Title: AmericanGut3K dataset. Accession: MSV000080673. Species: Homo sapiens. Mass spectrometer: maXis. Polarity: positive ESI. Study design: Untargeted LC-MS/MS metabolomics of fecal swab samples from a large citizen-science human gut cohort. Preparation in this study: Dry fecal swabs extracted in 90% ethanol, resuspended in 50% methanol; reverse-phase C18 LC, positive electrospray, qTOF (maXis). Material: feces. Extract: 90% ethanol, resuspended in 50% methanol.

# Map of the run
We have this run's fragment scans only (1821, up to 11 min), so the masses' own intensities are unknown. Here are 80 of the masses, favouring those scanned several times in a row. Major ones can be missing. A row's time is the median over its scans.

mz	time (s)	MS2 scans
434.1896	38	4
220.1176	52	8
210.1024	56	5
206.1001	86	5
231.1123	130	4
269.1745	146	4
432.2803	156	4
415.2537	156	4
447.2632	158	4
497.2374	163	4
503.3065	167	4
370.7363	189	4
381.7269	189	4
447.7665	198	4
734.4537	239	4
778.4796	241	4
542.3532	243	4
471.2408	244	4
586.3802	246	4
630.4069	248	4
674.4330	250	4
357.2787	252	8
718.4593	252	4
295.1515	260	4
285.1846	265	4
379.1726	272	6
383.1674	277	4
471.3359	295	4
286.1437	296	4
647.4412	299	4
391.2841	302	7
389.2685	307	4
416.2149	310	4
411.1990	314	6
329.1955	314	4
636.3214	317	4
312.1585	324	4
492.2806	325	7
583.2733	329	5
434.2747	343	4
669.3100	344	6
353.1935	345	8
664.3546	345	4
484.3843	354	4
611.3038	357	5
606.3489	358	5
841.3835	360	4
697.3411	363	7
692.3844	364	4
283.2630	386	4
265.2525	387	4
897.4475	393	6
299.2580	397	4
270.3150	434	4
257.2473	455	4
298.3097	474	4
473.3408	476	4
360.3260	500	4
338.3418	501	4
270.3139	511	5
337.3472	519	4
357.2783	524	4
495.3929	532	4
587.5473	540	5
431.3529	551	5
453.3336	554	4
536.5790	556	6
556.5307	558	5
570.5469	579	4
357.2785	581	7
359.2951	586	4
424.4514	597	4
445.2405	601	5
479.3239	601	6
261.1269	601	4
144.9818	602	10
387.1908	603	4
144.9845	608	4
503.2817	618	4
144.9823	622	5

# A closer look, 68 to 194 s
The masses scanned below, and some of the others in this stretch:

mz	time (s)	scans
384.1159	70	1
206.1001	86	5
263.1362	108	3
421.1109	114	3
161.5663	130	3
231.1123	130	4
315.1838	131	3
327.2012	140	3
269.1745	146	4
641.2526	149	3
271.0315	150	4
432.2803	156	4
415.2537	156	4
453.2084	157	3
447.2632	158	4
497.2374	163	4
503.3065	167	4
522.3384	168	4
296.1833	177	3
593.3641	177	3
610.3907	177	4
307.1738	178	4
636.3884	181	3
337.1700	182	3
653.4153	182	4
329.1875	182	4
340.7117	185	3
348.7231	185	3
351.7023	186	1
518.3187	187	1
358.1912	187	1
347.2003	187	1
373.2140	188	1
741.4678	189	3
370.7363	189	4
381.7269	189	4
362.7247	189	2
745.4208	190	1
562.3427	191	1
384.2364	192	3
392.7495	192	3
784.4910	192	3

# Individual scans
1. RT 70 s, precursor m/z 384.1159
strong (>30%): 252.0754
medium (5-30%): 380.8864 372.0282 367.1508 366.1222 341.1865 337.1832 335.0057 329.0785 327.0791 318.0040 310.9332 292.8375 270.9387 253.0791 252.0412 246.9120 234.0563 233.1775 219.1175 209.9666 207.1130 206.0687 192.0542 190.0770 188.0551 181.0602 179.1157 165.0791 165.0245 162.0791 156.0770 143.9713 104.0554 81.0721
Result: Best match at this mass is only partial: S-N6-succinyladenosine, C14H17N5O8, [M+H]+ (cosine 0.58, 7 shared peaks).

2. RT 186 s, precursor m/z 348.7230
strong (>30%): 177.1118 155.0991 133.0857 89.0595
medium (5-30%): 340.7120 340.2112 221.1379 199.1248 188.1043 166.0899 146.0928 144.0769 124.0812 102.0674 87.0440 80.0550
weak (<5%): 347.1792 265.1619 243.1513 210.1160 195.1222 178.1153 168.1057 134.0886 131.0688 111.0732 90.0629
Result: Small ions: 89.0595 C4H9O2+, 87.0440 C4H7O2+.

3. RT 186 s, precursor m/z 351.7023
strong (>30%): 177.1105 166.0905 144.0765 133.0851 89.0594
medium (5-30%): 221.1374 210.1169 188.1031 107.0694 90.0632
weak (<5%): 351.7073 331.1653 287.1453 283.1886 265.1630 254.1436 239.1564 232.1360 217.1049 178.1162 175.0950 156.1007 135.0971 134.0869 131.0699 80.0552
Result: Small ions: 107.0694 C4H11O3+, 89.0594 C4H9O2+.

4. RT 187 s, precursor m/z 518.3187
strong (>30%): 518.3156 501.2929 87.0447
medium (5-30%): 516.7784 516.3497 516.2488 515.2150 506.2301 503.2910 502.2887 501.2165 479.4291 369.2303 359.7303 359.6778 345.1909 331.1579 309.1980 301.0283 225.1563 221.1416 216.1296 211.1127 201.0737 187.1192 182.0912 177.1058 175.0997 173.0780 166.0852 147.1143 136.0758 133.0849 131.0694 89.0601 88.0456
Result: Best ion formula, uncertain: C22H48NO12+.

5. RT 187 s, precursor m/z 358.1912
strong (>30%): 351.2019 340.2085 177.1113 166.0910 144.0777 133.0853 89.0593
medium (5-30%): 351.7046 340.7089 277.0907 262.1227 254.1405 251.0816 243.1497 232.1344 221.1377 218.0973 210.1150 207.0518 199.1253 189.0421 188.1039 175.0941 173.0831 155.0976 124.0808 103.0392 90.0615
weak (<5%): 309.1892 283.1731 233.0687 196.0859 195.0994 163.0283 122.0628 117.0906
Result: Small ions: 103.0392 C4H7O3+, 89.0593 C4H9O2+.

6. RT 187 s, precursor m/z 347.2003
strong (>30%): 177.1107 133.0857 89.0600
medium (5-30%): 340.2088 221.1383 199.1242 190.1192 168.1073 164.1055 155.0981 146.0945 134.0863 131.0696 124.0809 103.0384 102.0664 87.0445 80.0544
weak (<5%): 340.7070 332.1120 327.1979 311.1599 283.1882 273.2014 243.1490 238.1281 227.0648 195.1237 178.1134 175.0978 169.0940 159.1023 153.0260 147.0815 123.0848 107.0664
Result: Probably not a sample metabolite as such: magnesium adduct ion, MgC18H31N2OS+. Estimated probability 0.64.

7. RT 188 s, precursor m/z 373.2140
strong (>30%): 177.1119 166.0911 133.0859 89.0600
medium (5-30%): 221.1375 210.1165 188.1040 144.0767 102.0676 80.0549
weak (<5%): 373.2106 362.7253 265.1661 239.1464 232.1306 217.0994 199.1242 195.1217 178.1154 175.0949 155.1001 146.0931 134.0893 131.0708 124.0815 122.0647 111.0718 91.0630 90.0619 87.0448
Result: Probably not a sample metabolite as such: magnesium adduct ion, MgC11H33N4O8+. Estimated probability 0.58.

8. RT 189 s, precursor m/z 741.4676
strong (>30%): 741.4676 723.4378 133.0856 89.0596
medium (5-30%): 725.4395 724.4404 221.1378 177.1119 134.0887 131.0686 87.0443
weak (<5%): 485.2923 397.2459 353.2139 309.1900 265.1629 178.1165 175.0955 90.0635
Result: Small ions: 89.0596 C4H9O2+, 87.0443 C4H7O2+.

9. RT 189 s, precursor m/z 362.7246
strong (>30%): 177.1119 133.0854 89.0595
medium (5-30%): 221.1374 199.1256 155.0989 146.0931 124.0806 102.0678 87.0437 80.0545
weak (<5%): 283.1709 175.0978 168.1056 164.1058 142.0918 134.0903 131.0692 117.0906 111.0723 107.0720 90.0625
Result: Small ions: 89.0595 C4H9O2+, 87.0437 C4H7O2+.

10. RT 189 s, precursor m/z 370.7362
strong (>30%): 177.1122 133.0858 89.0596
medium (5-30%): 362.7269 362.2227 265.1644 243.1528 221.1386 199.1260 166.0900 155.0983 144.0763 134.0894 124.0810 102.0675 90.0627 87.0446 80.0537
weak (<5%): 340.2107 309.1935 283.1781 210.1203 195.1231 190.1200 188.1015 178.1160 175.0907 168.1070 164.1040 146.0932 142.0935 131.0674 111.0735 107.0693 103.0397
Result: Small ions: 89.0596 C4H9O2+, 87.0446 C4H7O2+.

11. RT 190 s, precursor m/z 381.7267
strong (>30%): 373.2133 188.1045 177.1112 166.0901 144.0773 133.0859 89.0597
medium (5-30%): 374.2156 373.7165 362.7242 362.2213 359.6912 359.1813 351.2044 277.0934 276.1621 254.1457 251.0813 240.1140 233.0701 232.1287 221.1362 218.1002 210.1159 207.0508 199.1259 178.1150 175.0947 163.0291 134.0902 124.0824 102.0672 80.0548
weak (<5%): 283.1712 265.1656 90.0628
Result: Small ions: 89.0597 C4H9O2+.

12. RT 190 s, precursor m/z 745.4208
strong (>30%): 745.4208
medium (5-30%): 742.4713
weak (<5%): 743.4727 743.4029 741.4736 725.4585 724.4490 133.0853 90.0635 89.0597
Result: Best ion formula, uncertain: C32H66NaO17+. A better scan would help confirm this.

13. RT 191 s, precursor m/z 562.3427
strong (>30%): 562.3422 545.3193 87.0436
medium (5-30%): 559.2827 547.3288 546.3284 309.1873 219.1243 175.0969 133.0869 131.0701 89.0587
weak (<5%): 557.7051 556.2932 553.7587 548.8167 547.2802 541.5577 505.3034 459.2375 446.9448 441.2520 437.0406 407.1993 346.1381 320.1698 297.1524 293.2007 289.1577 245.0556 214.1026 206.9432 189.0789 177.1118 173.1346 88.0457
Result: Best ion formula, uncertain: C24H52NO13+. A better scan would help confirm this.

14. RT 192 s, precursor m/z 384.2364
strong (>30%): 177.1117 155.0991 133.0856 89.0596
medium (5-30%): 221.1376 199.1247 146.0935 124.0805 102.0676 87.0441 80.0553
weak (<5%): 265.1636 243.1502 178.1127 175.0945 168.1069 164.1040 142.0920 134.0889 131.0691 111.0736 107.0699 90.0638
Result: Best ion formula, uncertain: C20H34NO6+. A better scan would help confirm this. Estimated probability 0.82.
Peak assignments:
- 87.0441 C4H7O2+
- 89.0596 C4H9O2+
- 177.1117 C8H17O4+
- 221.1376 C10H21O5+

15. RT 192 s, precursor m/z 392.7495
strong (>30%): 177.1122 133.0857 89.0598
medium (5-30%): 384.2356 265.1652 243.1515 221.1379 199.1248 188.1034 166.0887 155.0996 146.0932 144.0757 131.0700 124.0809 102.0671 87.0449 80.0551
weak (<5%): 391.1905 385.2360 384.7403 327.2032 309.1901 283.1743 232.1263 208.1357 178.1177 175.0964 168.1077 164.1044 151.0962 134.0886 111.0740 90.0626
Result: Small ions: 144.0757 C5H10N3O2+, 89.0598 C4H9O2+, 87.0449 C4H7O2+.

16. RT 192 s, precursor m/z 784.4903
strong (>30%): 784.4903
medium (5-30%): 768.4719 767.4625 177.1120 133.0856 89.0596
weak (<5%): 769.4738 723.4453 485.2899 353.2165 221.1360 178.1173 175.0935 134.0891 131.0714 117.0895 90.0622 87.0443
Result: [M+NH4]+ of C34H70O18, probably HO-PEG17-OH, OCCOCCOCCOCCOCCOCCOCCOCCOCCOCCOCCOCCOCCOCCOCCOCCOCCO. Estimated probability 0.81.
Possible structures for C34H70O18 [M+NH4]+ (probability):
- HO-PEG17-OH, OCCOCCOCCOCCOCCOCCOCCOCCOCCOCCOCCOCCOCCOCCOCCOCCOCCO, p=81%
- other, p=19%
Peak assignments:
- 87.0443 C4H7O2+
- 89.0596 C4H9O2+ (piece *CCOCCO)
- 177.1120 C8H17O4+ (piece *CCOCCOCCOCCO)
- 767.4625 C34H71O18+
- 784.4903 C34H74NO18+ (precursor)

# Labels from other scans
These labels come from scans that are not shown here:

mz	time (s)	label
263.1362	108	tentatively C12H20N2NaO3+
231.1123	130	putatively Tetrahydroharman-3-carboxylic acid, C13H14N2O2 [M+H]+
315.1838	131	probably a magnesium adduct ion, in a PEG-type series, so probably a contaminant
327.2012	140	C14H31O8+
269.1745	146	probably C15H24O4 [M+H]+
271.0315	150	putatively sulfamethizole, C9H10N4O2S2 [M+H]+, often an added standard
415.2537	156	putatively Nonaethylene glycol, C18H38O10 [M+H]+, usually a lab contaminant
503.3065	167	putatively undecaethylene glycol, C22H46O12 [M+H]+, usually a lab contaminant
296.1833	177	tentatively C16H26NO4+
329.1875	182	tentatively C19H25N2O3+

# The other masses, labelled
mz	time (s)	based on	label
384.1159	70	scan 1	no label
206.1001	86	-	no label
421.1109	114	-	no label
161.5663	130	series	probably a PEG-type polymer or detergent, one of a series 44.026 Da apart in neutral mass
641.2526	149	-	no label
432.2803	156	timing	probably [M+NH4]+ of the molecule that gives 415.2537 (putatively Nonaethylene glycol), usually a lab contaminant
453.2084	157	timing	probably [M+K]+ of the molecule that gives 415.2537 (putatively Nonaethylene glycol), usually a lab contaminant
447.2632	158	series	probably a PEG-type polymer or detergent, one of a series 44.026 Da apart in neutral mass
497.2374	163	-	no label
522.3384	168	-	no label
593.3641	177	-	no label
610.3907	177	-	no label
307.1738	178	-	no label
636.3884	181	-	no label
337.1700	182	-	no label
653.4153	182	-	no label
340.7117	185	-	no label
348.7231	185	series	probably a PEG-type polymer or detergent, one of a series 44.026 Da apart in neutral mass
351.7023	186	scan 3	no label
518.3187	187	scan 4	tentatively C22H48NO12+
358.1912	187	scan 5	no label
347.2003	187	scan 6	probably a magnesium adduct ion
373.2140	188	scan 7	probably a magnesium adduct ion
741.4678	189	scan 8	no label
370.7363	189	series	probably a PEG-type polymer or detergent, one of a series 44.026 Da apart in neutral mass
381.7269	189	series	probably a PEG-type polymer or detergent, one of a series 44.026 Da apart in neutral mass
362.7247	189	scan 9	no label
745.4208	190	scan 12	tentatively C32H66NaO17+
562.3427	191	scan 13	tentatively C24H52NO13+
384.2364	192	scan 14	tentatively C20H34NO6+
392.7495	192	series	probably a PEG-type polymer or detergent, one of a series 44.026 Da apart in neutral mass
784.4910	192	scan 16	likely HO-PEG17-OH, C34H70O18 [M+NH4]+, usually a lab contaminant

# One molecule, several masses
- At 156 s, 3 masses probably come from one molecule, putatively Nonaethylene glycol (C18H38O10), usually a lab contaminant: 415.2537 [M+H]+, 432.2803 [M+NH4]+ and 453.2084 [M+K]+.